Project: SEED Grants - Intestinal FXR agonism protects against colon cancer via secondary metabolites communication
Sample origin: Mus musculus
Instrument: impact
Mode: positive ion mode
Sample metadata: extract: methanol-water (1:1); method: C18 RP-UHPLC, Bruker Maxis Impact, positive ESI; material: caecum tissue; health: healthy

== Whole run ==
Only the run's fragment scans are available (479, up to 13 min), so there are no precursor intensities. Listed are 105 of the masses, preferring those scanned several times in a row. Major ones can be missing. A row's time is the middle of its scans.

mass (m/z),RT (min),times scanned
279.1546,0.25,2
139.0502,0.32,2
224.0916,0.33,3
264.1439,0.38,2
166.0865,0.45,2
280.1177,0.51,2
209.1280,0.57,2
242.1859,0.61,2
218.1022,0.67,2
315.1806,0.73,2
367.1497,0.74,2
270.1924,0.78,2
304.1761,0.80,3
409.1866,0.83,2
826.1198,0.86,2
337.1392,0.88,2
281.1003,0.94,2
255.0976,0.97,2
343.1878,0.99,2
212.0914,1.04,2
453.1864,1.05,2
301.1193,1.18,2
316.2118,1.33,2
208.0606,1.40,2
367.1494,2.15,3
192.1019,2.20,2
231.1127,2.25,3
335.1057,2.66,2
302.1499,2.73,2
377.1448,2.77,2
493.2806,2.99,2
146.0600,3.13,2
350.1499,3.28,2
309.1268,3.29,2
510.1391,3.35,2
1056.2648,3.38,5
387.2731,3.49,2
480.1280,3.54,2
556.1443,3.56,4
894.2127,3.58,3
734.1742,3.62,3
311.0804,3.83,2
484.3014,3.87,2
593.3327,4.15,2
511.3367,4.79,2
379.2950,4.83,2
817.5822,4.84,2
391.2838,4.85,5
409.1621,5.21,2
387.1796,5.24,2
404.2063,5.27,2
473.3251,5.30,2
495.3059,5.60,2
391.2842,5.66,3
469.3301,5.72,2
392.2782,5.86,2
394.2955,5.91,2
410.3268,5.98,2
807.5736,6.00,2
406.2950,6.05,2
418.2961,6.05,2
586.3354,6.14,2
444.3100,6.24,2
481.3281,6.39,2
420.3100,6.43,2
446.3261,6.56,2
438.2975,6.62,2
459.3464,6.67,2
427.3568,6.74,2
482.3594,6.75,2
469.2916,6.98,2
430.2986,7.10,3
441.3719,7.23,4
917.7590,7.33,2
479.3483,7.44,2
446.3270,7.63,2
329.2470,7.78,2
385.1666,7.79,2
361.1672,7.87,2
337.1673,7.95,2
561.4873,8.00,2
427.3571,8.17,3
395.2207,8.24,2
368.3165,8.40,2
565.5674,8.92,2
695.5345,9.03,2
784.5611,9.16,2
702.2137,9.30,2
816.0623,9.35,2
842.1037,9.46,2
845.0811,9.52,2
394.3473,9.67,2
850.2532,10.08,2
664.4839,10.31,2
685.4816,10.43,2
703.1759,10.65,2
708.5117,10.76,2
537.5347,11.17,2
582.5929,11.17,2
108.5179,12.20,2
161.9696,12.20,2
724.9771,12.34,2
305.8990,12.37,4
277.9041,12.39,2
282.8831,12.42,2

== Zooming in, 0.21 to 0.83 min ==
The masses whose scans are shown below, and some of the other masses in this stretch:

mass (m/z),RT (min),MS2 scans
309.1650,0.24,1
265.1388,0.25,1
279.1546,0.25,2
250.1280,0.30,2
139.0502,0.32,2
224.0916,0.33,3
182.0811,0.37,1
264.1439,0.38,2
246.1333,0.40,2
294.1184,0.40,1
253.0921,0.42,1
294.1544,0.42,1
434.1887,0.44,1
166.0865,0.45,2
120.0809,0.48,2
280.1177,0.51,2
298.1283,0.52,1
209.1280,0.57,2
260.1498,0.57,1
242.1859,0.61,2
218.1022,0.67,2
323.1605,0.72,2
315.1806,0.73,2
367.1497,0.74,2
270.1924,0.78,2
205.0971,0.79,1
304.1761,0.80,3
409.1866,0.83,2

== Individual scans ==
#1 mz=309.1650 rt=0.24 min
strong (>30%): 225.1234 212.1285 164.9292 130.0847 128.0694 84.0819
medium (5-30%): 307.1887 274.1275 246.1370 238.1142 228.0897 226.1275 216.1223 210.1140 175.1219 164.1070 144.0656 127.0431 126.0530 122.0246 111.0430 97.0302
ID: Best ion formula, uncertain: C12H25N2O7+.

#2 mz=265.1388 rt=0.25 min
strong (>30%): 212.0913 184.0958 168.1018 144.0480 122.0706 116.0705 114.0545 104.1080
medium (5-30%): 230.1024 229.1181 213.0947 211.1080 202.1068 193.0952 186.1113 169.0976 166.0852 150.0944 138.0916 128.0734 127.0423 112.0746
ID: Best ion formula, uncertain: C10H21N2O6+. A better scan would help confirm this. (p = 0.78).
Fragment ions: 112.0746 C6H10NO+; 114.0545 C5H8NO2+; 116.0705 C5H10NO2+; 127.0423 C9H5N+•; 138.0916 C8H12NO+; 166.0852 C9H12NO2+; 168.1018 C9H14NO2+; 169.0976 C8H13N2O2+; 184.0958 C9H14NO3+; 202.1068 C9H16NO4+ (loss of CH5NO2); 211.1080 C10H15N2O3+ (loss of 3 H2O); 212.0913 C10H14NO4+ (loss of 2 H2O + NH3); 229.1181 C10H17N2O4+ (loss of 2 H2O); 230.1024 C10H16NO5+ (loss of H2O + NH3)

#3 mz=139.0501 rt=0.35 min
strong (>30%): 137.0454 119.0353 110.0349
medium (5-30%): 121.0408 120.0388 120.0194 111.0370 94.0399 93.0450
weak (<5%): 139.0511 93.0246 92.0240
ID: Best ion formula, uncertain: C6H7N2O2+. A better scan would help confirm this. Much of the strong signal is not assigned to this ion.

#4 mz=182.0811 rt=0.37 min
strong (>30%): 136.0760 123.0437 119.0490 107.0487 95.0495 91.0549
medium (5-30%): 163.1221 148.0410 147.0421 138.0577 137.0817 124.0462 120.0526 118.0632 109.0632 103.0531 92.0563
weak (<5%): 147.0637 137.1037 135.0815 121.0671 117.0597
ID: Likely Tyrosine, NC(Cc1ccc(O)cc1)C(=O)O (C9H11NO3, [M+H]+). (p = 0.87). Likely class: Carboxylic acids and derivatives.
Fragment ions: 91.0549 C7H7+ benzyl/tropylium; 95.0495 C6H7O+ (*c1ccc(O)cc1); 107.0487 C7H7O+ hydroxybenzyl; 119.0490 C8H7O+ (loss of CH5NO2); 123.0437 C7H7O2+ (loss of C2H5NO); 136.0760 C8H10NO+ tyrosine immonium
Candidates for C9H11NO3 [M+H]+, with the chance of each: 0.87 Tyrosine, NC(Cc1ccc(O)cc1)C(=O)O; 0.13 none of these

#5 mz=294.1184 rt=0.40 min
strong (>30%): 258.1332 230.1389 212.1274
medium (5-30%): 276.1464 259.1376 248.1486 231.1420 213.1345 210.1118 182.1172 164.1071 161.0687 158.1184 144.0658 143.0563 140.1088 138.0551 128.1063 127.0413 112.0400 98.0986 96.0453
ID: Ion formula C11H20NO8+; adduct and structure open.

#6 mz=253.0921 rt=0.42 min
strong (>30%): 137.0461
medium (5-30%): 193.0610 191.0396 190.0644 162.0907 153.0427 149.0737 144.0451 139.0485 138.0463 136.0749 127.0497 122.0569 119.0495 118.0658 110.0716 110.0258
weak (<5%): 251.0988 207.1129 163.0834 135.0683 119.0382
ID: Likely formula C10H12N4O4 ([M+H]+, ion C10H13N4O4+). A better scan would help confirm this. (p = 0.79).
Fragment ions: 110.0716 C5H8N3+; 118.0658 C8H8N+; 119.0495 C8H7O+; 127.0497 C5H7N2O2+; 136.0749 C8H10NO+; 137.0461 C5H5N4O+; 144.0451 C9H6NO+; 193.0610 C9H9N2O3+ (loss of CH4N2O)
Candidates for C10H12N4O4 [M+H]+, with the chance of each: 0.23 Deoxyinosine, O=c1[nH]cnc2c1ncn2C1CC(O)C(CO)O1; 0.10 O=c1[nH]cnc2c1ncn2C1OC(CO)CC1O; 0.06 O=c1[nH]cnc2c1ncn2C1COC(CO)C1O; 0.61 none of these

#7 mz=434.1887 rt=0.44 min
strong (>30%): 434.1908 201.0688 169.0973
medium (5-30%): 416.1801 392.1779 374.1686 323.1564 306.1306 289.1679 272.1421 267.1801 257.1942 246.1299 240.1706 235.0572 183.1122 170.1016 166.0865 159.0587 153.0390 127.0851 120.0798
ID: Likely formula C17H31N5O4S2 ([M+H]+, ion C17H32N5O4S2+). A better scan would help confirm this. (p = 0.78).
Fragment ions: 120.0798 C8H10N+; 159.0587 C6H11N2OS+; 166.0865 C9H12NO2+; 169.0973 C8H13N2O2+; 183.1122 C9H15N2O2+; 240.1706 C12H22N3O2+; 246.1299 C15H20NS+; 272.1421 C12H22N3O2S+; 289.1679 C12H25N4O2S+; 306.1306 C12H24N3O2S2+; 323.1564 C12H27N4O2S2+; 374.1686 C15H28N5O2S2+ (loss of C2H4O2); 392.1779 C15H30N5O3S2+ (loss of C2H2O); 416.1801 C17H30N5O3S2+ (loss of H2O); 434.1908 precursor

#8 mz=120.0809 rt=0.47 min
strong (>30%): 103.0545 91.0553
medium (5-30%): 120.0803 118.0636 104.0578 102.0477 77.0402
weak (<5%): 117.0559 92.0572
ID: Ion formula C8H10N+; adduct and structure open. A better scan would help confirm this. (p = 0.97).
Fragment ions: 103.0545 C8H7+ (loss of NH3); 120.0803 precursor

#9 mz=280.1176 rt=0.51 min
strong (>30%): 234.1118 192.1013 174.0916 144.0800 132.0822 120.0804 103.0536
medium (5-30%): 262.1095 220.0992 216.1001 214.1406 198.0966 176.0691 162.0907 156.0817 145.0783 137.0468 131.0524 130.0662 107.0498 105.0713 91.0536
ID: Likely formula C14H17NO5 ([M+H]+, ion C14H18NO5+). (p = 0.80).
Fragment ions: 91.0536 C7H7+; 103.0536 C8H7+; 107.0498 C7H7O+; 120.0804 C8H10N+; 137.0468 C7H7NO2+•; 144.0800 C10H10N+; 162.0907 C10H12NO+; 174.0916 C11H12NO+; 192.1013 C11H14NO2+ (loss of C3H4O3); 234.1118 C13H16NO3+ (loss of CH2O2)

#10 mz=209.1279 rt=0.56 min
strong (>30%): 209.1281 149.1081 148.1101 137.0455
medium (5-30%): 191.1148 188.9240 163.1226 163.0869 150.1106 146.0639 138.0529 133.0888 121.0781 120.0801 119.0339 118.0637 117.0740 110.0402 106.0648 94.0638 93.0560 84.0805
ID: Best ion formula, uncertain: C11H17N2O2+.

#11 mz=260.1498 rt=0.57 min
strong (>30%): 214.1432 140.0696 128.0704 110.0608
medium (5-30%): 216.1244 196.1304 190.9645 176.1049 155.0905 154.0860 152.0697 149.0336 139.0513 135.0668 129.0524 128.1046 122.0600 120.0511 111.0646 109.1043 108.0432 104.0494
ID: Likely formula C12H21NO5 ([M+H]+, ion C12H22NO5+). (p = 0.76).
Fragment ions: 104.0494 C7H6N+; 110.0608 C6H8NO+; 122.0600 C7H8NO+; 128.0704 C6H10NO2+; 135.0668 C8H9NO+•; 140.0696 C7H10NO2+; 154.0860 C8H12NO2+; 214.1432 C11H20NO3+ (loss of CH2O2)

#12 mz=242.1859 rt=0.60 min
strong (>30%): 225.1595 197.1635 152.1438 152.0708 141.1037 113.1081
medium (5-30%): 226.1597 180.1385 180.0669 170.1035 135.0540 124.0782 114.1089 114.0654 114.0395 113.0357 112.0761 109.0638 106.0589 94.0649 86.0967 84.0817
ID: Ion formula C12H24N3O2+; adduct and structure open. A better scan would help confirm this.

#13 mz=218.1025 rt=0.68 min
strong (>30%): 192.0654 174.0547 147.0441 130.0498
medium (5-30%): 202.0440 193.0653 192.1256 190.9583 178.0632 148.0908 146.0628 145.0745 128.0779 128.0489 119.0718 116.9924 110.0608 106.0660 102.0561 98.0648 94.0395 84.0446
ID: Small ions: 130.0498 C5H8NO3+, 94.0395 C4H4N3+, 84.0446 C4H6NO+.

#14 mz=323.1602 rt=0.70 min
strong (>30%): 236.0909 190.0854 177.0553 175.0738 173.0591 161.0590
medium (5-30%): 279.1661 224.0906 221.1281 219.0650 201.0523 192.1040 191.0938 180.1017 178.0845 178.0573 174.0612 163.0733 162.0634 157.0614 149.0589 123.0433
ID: Candidate ion formulas, none certain: C16H23N2O5+, score 0.33.

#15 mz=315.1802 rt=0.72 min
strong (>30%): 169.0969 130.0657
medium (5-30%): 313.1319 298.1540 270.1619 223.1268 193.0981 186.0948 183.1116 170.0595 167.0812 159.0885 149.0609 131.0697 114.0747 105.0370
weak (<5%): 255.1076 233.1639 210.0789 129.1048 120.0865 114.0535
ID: Likely formula C17H22N4O2 ([M+H]+, ion C17H23N4O2+). A better scan would help confirm this. (p = 0.85).
Fragment ions: 130.0657 C9H8N+; 159.0885 C5H11N4O2+; 167.0812 C8H11N2O2+; 169.0969 C8H13N2O2+; 170.0595 C11H8NO+; 233.1639 C14H21N2O+ (loss of C3H2N2O); 298.1540 C17H20N3O2+ (loss of NH3)

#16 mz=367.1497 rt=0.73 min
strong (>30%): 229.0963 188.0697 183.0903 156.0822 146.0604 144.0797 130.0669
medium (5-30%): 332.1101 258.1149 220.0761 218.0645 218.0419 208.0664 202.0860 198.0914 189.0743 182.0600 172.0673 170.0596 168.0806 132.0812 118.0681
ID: [M+H]+ of C17H22N2O7; best candidate, uncertain: 1-beta-D-Glucopyranosyl-L-tryptophan, NC(Cc1cn(C2OC(CO)C(O)C(O)C2O)c2ccccc12)C(=O)O. (p = 0.68).
Fragment ions: 132.0812 C9H10N+; 146.0604 C9H8NO+; 168.0806 C12H10N+; 170.0596 C11H8NO+; 182.0600 C12H8NO+; 188.0697 C11H10NO2+; 198.0914 C13H12NO+; 202.0860 C12H12NO2+; 218.0419 C8H10O7+•; 220.0761 C15H10NO+; 229.0963 C13H13N2O2+
Candidates for C17H22N2O7 [M+H]+, with the chance of each: 0.68 1-beta-D-Glucopyranosyl-L-tryptophan, NC(Cc1cn(C2OC(CO)C(O)C(O)C2O)c2ccccc12)C(=O)O; 0.09 Tryptophan 2-C-mannoside, NC(Cc1c(C2OC(CO)C(O)C(O)C2O)[nH]c2ccccc12)C(=O)O; 0.23 none of these

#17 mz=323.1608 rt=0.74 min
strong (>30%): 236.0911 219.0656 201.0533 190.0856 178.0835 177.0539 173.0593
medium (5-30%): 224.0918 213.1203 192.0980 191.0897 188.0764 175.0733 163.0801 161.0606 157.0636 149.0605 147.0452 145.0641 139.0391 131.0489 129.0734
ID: Candidate ion formulas, none certain: C16H23N2O5+, score 0.43. Small ions: 139.0391 C7H7O3+.

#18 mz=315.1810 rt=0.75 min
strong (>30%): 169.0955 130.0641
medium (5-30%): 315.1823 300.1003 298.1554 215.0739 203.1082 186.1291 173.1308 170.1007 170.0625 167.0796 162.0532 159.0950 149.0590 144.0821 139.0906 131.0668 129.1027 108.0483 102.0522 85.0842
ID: Best ion formula, uncertain: C17H23N4O2+.

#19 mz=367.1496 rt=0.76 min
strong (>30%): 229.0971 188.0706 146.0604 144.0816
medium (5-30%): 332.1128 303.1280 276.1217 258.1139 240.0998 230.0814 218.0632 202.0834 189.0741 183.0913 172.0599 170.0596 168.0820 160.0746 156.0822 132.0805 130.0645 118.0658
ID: Likely 1-beta-D-Glucopyranosyl-L-tryptophan, NC(Cc1cn(C2OC(CO)C(O)C(O)C2O)c2ccccc12)C(=O)O (C17H22N2O7, [M+H]+). (p = 0.71).
Fragment ions: 118.0658 C8H8N+; 130.0645 C9H8N+ indolylmethyl (quinolinium); 132.0805 C9H10N+; 144.0816 C10H10N+; 146.0604 C9H8NO+; 170.0596 C11H8NO+; 172.0599 C7H10NO4+; 183.0913 C12H11N2+; 188.0706 C11H10NO2+; 229.0971 C13H13N2O2+; 230.0814 C13H12NO3+; 276.1217 C15H18NO4+ (loss of C2H5NO3); 332.1128 C17H18NO6+ (loss of H2O + NH3)
Candidates for C17H22N2O7 [M+H]+, with the chance of each: 0.71 1-beta-D-Glucopyranosyl-L-tryptophan, NC(Cc1cn(C2OC(CO)C(O)C(O)C2O)c2ccccc12)C(=O)O; 0.09 Tryptophan 2-C-mannoside, NC(Cc1c(C2OC(CO)C(O)C(O)C2O)[nH]c2ccccc12)C(=O)O; 0.20 none of these

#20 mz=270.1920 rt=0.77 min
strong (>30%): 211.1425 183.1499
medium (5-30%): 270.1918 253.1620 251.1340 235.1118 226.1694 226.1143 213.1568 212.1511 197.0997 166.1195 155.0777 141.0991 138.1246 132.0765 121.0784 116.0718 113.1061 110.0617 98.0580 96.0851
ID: Best ion formula, uncertain: C12H24N5O2+. (p = 0.75).
Fragment ions: 132.0765 C4H10N3O2+; 183.1499 C10H19N2O+ (loss of C2H5N3O); 211.1425 C9H17N5O+•; 212.1511 C9H18N5O+ (loss of C3H6O); 270.1918 precursor
Candidates for C12H23N5O2 [M+H]+, with the chance of each: 0.15 cyclo(L-Leu-Arg), CC(C)CC1NC(=O)C(CCCNC(=N)N)NC1=O; 0.85 none of these

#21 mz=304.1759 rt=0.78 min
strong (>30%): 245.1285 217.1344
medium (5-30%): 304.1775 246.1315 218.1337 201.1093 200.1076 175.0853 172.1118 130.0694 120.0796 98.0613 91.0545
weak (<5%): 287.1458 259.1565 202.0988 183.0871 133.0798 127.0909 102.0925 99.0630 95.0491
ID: [M+H]+ of C15H21N5O2; probably N=C(N)NCCCC1NC(=O)C(Cc2ccccc2)NC1=O or a near isomer. (p = 0.72).
Fragment ions: 91.0545 C7H7+; 172.1118 C12H14N+; 175.0853 C8H9N5+•; 200.1076 C13H14NO+; 217.1344 C13H17N2O+ (loss of C2H5N3O); 245.1285 C14H17N2O2+ (loss of CH5N3); 304.1775 precursor

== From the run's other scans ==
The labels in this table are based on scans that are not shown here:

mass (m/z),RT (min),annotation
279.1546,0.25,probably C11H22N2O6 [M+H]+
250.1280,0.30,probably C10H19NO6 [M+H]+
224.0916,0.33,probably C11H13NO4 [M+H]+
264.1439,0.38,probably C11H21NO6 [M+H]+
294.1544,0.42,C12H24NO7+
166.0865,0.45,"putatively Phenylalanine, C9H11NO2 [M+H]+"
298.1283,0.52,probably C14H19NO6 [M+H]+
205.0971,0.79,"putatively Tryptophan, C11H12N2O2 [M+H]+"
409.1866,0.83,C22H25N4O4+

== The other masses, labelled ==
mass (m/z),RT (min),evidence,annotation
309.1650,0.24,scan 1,tentatively C12H25N2O7+
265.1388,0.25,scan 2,tentatively C10H21N2O6+
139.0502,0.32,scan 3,tentatively C6H7N2O2+ (the spectrum may be mixed)
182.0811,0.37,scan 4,"likely Tyrosine, C9H11NO3 [M+H]+"
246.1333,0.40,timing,probably [M+H-H2O]+ of the molecule that gives 264.1439 (C11H21NO6)
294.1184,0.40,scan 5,probably C11H20NO8+
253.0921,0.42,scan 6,probably C10H12N4O4 [M+H]+
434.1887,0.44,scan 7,probably C17H31N5O4S2 [M+H]+
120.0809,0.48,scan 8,probably C8H10N+
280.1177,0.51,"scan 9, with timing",probably [M+H-H2O]+ of the molecule that gives 298.1283 (C14H19NO6)
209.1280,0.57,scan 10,tentatively C11H17N2O2+
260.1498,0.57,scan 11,probably C12H21NO5 [M+H]+
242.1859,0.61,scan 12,probably C12H24N3O2+
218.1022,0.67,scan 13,unknown
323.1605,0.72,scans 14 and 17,unknown
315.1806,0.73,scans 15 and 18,probably C17H22N4O2 [M+H]+
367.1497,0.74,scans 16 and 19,"likely 1-beta-D-Glucopyranosyl-L-tryptophan, C17H22N2O7 [M+H]+"
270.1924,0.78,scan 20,tentatively C12H24N5O2+
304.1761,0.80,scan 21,"likely N=C(N)NCCCC1NC(=O)C(Cc2ccccc2)NC1=O or an isomer, C15H21N5O2 [M+H]+"

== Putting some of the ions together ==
- At 0.38 min, 2 masses probably come from one molecule, C11H21NO6: 264.1439 [M+H]+ and 246.1333 [M+H-H2O]+.
- At 0.52 min, 2 masses probably come from one molecule, C14H19NO6: 298.1283 [M+H]+ and 280.1177 [M+H-H2O]+.